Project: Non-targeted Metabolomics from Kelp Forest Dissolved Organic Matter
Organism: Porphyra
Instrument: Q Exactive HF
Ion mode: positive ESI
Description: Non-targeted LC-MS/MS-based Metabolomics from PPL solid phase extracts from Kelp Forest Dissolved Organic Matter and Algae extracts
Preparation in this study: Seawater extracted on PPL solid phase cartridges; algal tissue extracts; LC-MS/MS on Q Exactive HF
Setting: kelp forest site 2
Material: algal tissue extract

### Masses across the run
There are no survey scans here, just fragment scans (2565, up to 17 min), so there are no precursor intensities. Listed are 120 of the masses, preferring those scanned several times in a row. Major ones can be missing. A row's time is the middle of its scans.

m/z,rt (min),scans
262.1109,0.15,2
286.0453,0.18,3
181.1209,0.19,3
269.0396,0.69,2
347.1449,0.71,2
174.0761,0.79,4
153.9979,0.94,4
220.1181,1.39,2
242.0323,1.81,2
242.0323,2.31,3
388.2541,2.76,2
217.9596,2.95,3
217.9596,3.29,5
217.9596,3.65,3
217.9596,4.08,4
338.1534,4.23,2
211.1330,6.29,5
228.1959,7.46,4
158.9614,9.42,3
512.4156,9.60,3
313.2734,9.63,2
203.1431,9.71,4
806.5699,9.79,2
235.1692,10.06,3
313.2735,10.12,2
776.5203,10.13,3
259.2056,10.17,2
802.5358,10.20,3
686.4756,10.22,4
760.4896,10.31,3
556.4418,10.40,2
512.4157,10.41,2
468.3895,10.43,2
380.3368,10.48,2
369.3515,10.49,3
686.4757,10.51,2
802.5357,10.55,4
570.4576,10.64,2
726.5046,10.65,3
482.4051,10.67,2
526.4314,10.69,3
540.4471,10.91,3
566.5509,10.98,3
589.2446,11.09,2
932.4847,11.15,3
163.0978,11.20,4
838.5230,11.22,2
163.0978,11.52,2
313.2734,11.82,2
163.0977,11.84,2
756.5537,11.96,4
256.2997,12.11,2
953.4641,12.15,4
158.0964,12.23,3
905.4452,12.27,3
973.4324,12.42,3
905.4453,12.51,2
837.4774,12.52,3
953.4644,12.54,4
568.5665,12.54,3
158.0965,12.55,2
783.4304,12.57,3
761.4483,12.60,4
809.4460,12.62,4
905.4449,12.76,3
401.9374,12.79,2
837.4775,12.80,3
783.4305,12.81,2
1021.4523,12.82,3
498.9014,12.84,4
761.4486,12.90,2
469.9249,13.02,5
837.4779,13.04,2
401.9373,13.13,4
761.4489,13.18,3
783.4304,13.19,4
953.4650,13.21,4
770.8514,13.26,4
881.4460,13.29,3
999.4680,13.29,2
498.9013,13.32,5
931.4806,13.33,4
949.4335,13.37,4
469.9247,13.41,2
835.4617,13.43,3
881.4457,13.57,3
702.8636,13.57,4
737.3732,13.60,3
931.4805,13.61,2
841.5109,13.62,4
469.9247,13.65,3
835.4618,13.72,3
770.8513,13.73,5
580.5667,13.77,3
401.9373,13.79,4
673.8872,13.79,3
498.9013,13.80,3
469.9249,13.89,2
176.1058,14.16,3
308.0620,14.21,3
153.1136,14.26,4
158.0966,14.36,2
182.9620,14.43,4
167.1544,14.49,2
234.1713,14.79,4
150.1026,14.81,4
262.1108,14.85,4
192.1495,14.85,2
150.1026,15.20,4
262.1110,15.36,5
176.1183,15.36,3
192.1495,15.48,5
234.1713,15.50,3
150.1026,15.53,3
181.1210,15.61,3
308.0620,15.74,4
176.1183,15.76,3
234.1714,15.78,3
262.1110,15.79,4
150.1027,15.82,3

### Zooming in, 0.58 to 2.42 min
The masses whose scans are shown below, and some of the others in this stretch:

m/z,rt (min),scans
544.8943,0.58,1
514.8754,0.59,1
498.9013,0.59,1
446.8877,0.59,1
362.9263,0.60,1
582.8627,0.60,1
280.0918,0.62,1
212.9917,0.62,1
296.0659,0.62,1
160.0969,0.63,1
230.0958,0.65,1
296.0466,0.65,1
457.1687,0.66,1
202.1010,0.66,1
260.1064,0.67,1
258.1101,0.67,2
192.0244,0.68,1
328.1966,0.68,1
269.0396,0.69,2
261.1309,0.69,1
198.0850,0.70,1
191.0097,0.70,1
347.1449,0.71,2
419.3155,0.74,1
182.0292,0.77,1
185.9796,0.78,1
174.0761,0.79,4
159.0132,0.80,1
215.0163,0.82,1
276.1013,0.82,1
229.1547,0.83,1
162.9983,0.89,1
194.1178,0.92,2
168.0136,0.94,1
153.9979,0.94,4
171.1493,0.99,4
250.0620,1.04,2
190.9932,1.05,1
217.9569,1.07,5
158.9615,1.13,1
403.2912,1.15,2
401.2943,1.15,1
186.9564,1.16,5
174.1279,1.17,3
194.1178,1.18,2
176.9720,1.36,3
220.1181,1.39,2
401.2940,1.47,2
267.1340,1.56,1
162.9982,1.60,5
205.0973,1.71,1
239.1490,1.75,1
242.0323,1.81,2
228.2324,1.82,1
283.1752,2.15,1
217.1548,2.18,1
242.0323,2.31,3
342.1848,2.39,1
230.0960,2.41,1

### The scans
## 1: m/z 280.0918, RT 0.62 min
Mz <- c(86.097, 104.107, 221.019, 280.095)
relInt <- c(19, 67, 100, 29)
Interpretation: [M+Na]+ of C8H20NO6P: Glycero-3-phosphocholine, C[N+](C)(C)CCOP(=O)([O-])OCC(O)CO. Likely class: Glycerophospholipids.
Chance of each structure for C8H20NO6P [M+Na]+: Glycero-3-phosphocholine, C[N+](C)(C)CCOP(=O)([O-])OCC(O)CO (0.98); something else (0.02)
Peak assignments: 280.095: C8H20NNaO6P+ precursor; 221.019: C5H11NaO6P+ (loss of C3H9N); 104.107: C5H14NO+ choline; 86.097: C5H12N+

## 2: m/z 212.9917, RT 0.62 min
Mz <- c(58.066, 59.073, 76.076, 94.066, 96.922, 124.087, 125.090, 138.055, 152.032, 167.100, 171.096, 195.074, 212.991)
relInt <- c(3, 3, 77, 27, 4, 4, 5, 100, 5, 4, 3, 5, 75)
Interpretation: No confident formula. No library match.

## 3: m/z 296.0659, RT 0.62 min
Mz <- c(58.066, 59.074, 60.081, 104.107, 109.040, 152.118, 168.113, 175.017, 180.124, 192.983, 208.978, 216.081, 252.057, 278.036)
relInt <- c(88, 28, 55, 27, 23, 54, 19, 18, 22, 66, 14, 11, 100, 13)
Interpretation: Appears at about the same time as scan 1, and the two masses fit one molecule, C8H20NO6P, as [M+Na]+ there and [M+K]+ here. That would make the ion C8H20KNO6P+.

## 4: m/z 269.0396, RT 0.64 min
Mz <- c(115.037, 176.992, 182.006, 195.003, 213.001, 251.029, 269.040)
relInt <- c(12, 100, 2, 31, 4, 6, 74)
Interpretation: Tentatively glycero-3-phospho-(1'-glycerol), O=P(O)(OCC(O)CO)OCC(O)CO (C6H15O8P, [M+Na]+).
Chance of each structure for C6H15O8P [M+Na]+: glycero-3-phospho-(1'-glycerol), O=P(O)(OCC(O)CO)OCC(O)CO (0.51); bis(1,3-dihydroxypropan-2-yl) hydrogen phosphate, O=P(O)(OC(CO)CO)OC(CO)CO (0.07); O=P(O)(OCC(O)CO)OC(CO)CO (0.04); something else (0.38)
Peak assignments: 269.040: C6H15NaO8P+ precursor; 251.029: C6H13NaO7P+ (loss of H2O); 195.003: C3H9NaO6P+ (loss of C3H6O2); 176.992: C3H7NaO5P+ (loss of C3H8O3); 115.037: C3H8NaO3+

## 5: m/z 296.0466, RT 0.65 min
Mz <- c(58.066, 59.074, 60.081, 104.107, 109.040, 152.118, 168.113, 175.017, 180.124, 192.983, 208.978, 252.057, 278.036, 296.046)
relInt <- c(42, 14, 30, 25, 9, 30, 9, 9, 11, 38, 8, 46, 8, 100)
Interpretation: Precursor loses H2O to 278.036, CO2 to 252.057. Small ions: 109.040 C5H5N2O+, 60.081 C3H10N+, 58.066 C3H8N+. Ranked ion formulas (unconfirmed): C8H15N3O5PS+, score 0.11; C9H15ClN3O4S+, score 0.11. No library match.

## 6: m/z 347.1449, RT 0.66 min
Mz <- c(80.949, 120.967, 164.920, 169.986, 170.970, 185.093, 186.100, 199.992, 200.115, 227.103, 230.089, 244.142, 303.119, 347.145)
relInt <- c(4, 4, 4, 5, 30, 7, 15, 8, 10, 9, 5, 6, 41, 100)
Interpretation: Ion C14H23N2O8+, likely [M+H]+ of C14H22N2O8; structure open. This scan alone may not settle the call.
Chance of each structure for C14H22N2O8 [M+H]+: Porphyra-334, COC1=C(NC(C(=O)O)C(C)O)CC(O)(CO)CC1=NCC(=O)O (0.12); Mytilin B, COC1=C(NCC(=O)O)CC(O)(CO)CC1=NC(C(=O)O)C(C)O (0.05); something else (0.83)
Peak assignments: 347.145: C14H23N2O8+ precursor; 303.119: C12H19N2O7+ (loss of C2H4O); 227.103: C10H15N2O4+; 185.093: C8H13N2O3+

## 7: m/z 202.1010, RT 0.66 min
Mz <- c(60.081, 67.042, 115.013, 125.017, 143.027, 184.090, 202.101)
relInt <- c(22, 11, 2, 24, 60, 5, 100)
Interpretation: Precursor loses C3H9N to 143.027. Ranked ion formulas (unconfirmed): C8H16N3OS+, score 0.88. If right, neutral C8H15N3OS, [M+H]+. Assuming C8H16N3OS+: assigned ions: 184.090 C8H14N3S+, 143.027 C5H7N2OS+, 125.017 C5H5N2S+, 60.081 C3H10N+. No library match.

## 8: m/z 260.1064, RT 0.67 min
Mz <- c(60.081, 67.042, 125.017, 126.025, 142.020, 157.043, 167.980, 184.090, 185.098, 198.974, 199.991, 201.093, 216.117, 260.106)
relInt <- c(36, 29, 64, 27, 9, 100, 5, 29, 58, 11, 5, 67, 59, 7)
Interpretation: Ion C10H18N3O3S+, likely [M+H]+ of C10H17N3O3S; structure open.
Peak assignments: 260.106: C10H18N3O3S+ precursor; 216.117: C9H18N3OS+ (loss of CO2); 184.090: C8H14N3S+ (loss of C2H4O3); 157.043: C6H9N2OS+; 126.025: C5H6N2S+•; 125.017: C5H5N2S+; 60.081: C3H10N+

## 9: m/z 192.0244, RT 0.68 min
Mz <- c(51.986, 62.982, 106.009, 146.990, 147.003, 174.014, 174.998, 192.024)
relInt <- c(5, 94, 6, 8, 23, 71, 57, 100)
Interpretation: Precursor loses NH3 to 174.998, H2O to 174.014, CH3NO to 147.003, C5H7NO3 to 62.982. No confident formula. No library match.

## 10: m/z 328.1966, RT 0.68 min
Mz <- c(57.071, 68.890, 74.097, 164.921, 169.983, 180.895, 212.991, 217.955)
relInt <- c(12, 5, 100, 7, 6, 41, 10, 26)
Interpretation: Small ions: 74.097 C4H12N+, 57.071 C4H9+. No confident formula. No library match.

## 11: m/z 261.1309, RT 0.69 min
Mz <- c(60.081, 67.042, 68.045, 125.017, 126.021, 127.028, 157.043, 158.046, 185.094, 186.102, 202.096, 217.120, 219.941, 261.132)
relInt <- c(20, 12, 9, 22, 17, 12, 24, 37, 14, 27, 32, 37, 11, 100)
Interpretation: Small ions: 60.081 C3H10N+. No confident formula. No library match.

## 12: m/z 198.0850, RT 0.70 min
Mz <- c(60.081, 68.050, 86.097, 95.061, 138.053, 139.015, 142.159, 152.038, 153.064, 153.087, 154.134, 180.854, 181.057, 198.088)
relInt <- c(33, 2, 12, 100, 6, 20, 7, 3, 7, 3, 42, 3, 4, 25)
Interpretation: [M+Na]+ of C6H13N3O3, probably Citrulline, NC(=O)NCCCC(N)C(=O)O. Likely class: Carboxylic acids and derivatives. This scan alone may not settle the call.
Chance of each structure for C6H13N3O3 [M+Na]+: Citrulline, NC(=O)NCCCC(N)C(=O)O (0.81); something else (0.19)
Peak assignments: 198.088: C6H13N3NaO3+ precursor; 153.064: C5H10N2NaO2+ (loss of CH3NO); 138.053: C5H9NNaO2+ (loss of CH4N2O); 95.061: C5H7N2+; 86.097: C5H12N+; 60.081: C3H10N+

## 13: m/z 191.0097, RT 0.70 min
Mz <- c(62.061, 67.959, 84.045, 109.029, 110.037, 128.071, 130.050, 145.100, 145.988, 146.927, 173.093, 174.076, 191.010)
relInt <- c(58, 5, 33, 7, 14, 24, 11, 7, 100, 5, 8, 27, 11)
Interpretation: Precursor loses CH3NO to 145.988. Small ions: 109.029 C6H5O2+. No confident formula. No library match.

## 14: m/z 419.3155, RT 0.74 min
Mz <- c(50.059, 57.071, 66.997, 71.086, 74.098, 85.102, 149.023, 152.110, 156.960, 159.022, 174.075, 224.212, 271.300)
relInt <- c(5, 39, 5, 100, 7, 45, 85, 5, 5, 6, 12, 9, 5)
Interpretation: Ion C26H43O4+, likely [M+H]+ of C26H42O4; structure open. Likely class: Benzene and substituted derivatives.
Peak assignments: 271.300: C18H39O+; 149.023: C8H5O3+; 85.102: C6H13+; 71.086: C5H11+; 57.071: C4H9+

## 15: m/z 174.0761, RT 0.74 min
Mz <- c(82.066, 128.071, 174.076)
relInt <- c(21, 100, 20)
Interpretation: Ion C7H12NO4+, likely [M+H]+ of C7H11NO4; structure open. Likely class: Carboxylic acids and derivatives.
Peak assignments: 174.076: C7H12NO4+ precursor; 128.071: C6H10NO2+ (loss of CH2O2); 82.066: C5H8N+ (loss of C2H4O4)

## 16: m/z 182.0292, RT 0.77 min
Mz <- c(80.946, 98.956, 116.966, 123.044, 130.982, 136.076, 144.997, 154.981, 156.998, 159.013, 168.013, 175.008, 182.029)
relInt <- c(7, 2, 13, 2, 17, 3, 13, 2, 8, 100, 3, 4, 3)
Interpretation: Reads as inorganic or metal-containing ion. This scan alone may not settle the call.

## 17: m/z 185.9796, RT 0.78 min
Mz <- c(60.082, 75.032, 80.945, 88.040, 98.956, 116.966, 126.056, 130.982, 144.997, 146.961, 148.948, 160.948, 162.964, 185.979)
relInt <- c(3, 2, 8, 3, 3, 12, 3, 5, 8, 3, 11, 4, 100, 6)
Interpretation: Reads as inorganic or metal-containing ion.

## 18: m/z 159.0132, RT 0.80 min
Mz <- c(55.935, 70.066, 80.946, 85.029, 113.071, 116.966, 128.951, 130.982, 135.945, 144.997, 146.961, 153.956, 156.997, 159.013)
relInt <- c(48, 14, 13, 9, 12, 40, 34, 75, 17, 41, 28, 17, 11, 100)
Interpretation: Reads as inorganic or metal-containing ion.

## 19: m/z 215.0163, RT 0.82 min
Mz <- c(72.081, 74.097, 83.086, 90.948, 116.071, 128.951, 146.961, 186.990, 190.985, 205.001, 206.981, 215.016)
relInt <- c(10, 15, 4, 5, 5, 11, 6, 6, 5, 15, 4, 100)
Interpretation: Best ion formula, uncertain: C6H8NaO7+. This spectrum alone may not be enough to confirm it.

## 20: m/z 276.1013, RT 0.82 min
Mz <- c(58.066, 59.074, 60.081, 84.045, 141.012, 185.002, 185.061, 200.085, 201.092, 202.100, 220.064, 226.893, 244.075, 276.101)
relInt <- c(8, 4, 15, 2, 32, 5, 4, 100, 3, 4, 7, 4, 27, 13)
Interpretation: Precursor loses CH4O to 244.075. Small ions: 60.081 C3H10N+, 58.066 C3H8N+. No confident formula. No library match.

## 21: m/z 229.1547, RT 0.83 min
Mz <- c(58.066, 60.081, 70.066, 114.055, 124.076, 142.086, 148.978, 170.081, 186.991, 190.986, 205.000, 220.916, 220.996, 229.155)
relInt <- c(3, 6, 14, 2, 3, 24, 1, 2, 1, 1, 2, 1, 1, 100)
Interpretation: Tentatively Tmap, CC(C(=O)N1CCCC1C(=O)[O-])[N+](C)(C)C (C11H21N2O3, [M]+). Likely class: Carboxylic acids and derivatives.
Chance of each structure for C11H20N2O3 [M]+: Tmap, CC(C(=O)N1CCCC1C(=O)[O-])[N+](C)(C)C (0.69); something else (0.31)
Peak assignments: 229.155: C11H21N2O3+ precursor; 170.081: C8H12NO3+ (loss of C3H9N); 142.086: C7H12NO2+ (loss of C4H9NO); 124.076: C7H10NO+; 114.055: C5H8NO2+; 70.066: C4H8N+; 60.081: C3H10N+; 58.066: C3H8N+

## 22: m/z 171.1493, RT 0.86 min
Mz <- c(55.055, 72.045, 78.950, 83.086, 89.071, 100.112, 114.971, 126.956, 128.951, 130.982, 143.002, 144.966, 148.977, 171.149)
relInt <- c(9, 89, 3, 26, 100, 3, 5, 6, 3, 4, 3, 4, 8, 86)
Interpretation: Ion C9H19N2O+, likely [M+H]+ of C9H18N2O; structure open.
Chance of each structure for C9H18N2O [M+H]+: 3-Cyclohexyl-1,1-dimethylurea, CN(C)C(=O)NC1CCCCC1 (0.14); something else (0.86)
Peak assignments: 171.149: C9H19N2O+ precursor; 89.071: C3H9N2O+ (loss of C6H10); 83.086: C6H11+ (loss of C3H8N2O); 72.045: C3H6NO+ (loss of C6H13N); 55.055: C4H7+

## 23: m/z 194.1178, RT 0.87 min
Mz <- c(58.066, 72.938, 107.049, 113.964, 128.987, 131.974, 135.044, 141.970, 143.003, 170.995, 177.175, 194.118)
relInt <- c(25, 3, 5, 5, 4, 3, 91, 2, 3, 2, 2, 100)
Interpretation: Tentatively (4-carboxyphenyl)methyl-trimethylazanium, C[N+](C)(C)Cc1ccc(C(=O)O)cc1 (C11H16NO2, [M]+).
Chance of each structure for C11H16NO2 [M]+: (4-carboxyphenyl)methyl-trimethylazanium, C[N+](C)(C)Cc1ccc(C(=O)O)cc1 (0.57); (3-carboxyphenyl)methyl-trimethylazanium, C[N+](C)(C)Cc1cccc(C(=O)O)c1 (0.06); something else (0.37)
Peak assignments: 194.118: C11H16NO2+ precursor; 135.044: C8H7O2+ (loss of C3H9N); 107.049: C7H7O+ (loss of C4H9NO); 58.066: C3H8N+

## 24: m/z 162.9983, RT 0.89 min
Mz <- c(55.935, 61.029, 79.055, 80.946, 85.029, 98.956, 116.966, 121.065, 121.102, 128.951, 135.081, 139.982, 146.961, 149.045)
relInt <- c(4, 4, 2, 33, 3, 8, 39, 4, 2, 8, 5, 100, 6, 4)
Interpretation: Reads as inorganic or metal-containing ion.

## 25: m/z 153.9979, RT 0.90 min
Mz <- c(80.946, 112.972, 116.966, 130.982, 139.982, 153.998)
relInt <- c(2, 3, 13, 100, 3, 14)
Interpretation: Reads as inorganic or metal-containing ion.

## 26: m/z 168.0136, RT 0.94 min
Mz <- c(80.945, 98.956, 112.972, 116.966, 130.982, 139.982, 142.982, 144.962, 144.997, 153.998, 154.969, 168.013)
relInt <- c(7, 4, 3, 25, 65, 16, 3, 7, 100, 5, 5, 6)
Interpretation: Reads as inorganic or metal-containing ion.

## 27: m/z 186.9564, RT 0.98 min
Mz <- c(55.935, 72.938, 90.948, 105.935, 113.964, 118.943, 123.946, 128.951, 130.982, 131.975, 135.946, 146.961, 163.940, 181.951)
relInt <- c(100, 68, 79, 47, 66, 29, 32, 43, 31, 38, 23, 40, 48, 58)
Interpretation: Reads as inorganic or metal-containing ion.

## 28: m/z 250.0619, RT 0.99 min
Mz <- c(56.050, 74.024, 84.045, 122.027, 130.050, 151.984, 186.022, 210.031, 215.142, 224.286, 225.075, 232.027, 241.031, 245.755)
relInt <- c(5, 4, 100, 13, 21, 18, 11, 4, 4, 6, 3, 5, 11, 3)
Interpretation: Small ions: 84.045 C4H6NO+. Often a marker: 84.045 (glutamate or glutamine fragment); isomers are possible. No confident formula. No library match.

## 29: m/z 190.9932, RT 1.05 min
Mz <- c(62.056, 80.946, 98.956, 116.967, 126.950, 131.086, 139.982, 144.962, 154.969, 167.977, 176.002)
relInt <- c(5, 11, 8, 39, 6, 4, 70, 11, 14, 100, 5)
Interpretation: Reads as inorganic or metal-containing ion.

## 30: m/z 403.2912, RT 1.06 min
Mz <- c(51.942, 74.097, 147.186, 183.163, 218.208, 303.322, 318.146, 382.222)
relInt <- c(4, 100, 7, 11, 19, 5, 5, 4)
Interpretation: Small ions: 74.097 C4H12N+. Ranked ion formulas (unconfirmed): C19H39N4O5+, score 0.10. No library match.

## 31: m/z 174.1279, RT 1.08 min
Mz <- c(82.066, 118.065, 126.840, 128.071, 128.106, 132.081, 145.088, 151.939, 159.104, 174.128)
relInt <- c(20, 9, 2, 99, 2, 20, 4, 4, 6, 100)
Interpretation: Ion formula C12H16N+; adduct and structure open. This scan alone may not settle the call.

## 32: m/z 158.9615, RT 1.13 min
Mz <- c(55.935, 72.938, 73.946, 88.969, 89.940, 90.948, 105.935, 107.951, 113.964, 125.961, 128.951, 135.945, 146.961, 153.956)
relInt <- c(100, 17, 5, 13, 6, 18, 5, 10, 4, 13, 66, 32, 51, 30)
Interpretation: Reads as salt cluster ion.

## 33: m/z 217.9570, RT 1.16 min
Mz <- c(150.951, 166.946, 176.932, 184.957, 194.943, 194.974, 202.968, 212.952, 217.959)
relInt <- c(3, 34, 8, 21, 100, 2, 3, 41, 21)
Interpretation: Reads as inorganic or metal-containing ion.

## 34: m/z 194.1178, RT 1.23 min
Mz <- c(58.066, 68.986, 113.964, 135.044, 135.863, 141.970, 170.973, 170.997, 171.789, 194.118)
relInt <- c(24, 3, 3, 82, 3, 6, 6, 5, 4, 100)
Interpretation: Ion C11H16NO2+, likely [M+H]+ of C11H15NO2; structure open. This scan alone may not settle the call.
Chance of each structure for C11H15NO2 [M+H]+: 2-phenyl-2-(propylamino)acetic acid, CCCNC(C(=O)O)c1ccccc1 (0.13); 2-phenyl-2-(trimethylazaniumyl)acetate, C[N+](C)(C)C(C(=O)[O-])c1ccccc1 (0.06); something else (0.81)
Peak assignments: 194.118: C11H16NO2+ precursor; 135.044: C8H7O2+ (loss of C3H9N); 58.066: C3H8N+

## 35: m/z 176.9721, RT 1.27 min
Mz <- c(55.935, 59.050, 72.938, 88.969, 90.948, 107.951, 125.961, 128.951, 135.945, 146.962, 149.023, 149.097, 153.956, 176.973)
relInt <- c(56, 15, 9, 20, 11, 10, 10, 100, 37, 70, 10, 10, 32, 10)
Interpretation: Reads as inorganic or metal-containing ion.

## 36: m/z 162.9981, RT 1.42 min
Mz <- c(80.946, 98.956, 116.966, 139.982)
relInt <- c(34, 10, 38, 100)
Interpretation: Reads as inorganic or metal-containing ion.

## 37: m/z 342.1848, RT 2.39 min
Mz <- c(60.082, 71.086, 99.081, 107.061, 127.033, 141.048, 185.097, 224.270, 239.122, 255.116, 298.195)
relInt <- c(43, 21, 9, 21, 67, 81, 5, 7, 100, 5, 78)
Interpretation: Precursor loses CO2 to 298.195. Ranked ion formulas (unconfirmed): C16H28N3O3S+, score 0.86. If right, neutral C16H27N3O3S, [M+H]+. Assuming C16H28N3O3S+: fragment formulas: 298.195 C15H28N3OS+, 255.116 C12H19N2O2S+, 239.122 C12H19N2OS+, 185.097 C13H13O+, 141.048 C6H9N2S+, 127.033 C5H7N2S+, 107.061 C6H7N2+, 99.081 C6H11O+, 71.086 C5H11+, 60.082 C3H10N+. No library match.

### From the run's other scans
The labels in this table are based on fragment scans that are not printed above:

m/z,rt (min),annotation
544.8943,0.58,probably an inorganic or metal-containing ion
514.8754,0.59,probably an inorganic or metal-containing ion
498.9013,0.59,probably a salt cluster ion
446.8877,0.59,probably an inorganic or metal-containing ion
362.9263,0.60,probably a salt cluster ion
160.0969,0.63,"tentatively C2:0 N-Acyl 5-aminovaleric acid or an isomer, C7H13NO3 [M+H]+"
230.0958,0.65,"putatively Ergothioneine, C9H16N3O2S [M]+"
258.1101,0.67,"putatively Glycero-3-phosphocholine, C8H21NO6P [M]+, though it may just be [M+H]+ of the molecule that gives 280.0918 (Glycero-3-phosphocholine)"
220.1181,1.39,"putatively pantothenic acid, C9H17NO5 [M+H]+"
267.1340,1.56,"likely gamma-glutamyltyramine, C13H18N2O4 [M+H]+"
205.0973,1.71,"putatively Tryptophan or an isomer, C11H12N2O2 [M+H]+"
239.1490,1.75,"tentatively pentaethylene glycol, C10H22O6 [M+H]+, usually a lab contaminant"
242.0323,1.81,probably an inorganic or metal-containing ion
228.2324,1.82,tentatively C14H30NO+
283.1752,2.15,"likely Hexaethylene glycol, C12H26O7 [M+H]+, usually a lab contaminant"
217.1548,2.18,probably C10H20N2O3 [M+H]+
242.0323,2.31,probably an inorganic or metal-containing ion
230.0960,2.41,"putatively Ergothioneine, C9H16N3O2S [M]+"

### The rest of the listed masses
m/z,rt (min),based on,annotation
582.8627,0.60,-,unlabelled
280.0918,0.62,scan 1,"Glycero-3-phosphocholine, C8H20NO6P [M+Na]+"
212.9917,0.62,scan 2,unlabelled
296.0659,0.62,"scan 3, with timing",probably [M+K]+ of the molecule that gives 280.0918 (Glycero-3-phosphocholine)
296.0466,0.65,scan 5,unlabelled
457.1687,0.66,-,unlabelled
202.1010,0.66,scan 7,unlabelled
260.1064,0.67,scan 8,probably C10H17N3O3S [M+H]+
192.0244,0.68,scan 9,unlabelled
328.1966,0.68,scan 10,unlabelled
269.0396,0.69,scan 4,"tentatively glycero-3-phospho-(1'-glycerol), C6H15O8P [M+Na]+"
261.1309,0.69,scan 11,unlabelled
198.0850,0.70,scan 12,"likely Citrulline, C6H13N3O3 [M+Na]+"
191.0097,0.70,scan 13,unlabelled
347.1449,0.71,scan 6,probably C14H22N2O8 [M+H]+
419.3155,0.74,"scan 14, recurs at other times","probably C26H42O4 [M+H]+ (perhaps background, or a peak's tail)"
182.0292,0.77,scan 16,probably an inorganic or metal-containing ion
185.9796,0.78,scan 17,probably an inorganic or metal-containing ion
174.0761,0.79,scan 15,probably C7H11NO4 [M+H]+
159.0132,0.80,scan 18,probably an inorganic or metal-containing ion
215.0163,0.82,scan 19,tentatively C6H8NaO7+
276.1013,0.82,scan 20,unlabelled
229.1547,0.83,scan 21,"tentatively Tmap, C11H21N2O3 [M]+"
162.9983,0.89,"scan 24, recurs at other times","probably an inorganic or metal-containing ion (perhaps background, or a peak's tail)"
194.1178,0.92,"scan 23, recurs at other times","tentatively (4-carboxyphenyl)methyl-trimethylazanium, C11H16NO2 [M]+, usually a lab contaminant (perhaps background, or a peak's tail)"
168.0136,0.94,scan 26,probably an inorganic or metal-containing ion
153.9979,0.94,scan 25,probably an inorganic or metal-containing ion
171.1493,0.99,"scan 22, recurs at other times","probably C9H18N2O [M+H]+ (perhaps background, or a peak's tail)"
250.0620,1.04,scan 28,unlabelled
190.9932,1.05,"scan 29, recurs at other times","probably an inorganic or metal-containing ion (perhaps background, or a peak's tail)"
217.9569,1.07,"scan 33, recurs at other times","probably an inorganic or metal-containing ion (perhaps background, or a peak's tail)"
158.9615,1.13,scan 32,probably a salt cluster ion
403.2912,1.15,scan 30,unlabelled
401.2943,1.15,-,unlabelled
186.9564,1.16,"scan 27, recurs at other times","probably an inorganic or metal-containing ion (perhaps background, or a peak's tail)"
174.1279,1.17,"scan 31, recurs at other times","probably C12H16N+ (perhaps background, or a peak's tail)"
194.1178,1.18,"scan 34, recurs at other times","probably C11H15NO2 [M+H]+ (perhaps background, or a peak's tail)"
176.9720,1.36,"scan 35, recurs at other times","probably an inorganic or metal-containing ion (perhaps background, or a peak's tail)"
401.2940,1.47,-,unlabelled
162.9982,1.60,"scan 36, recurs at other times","probably an inorganic or metal-containing ion (perhaps background, or a peak's tail)"
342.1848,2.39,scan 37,unlabelled

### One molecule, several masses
- At 0.62 min, 2 masses probably come from one molecule, Glycero-3-phosphocholine (C8H20NO6P): 280.0918 [M+Na]+ and 296.0659 [M+K]+.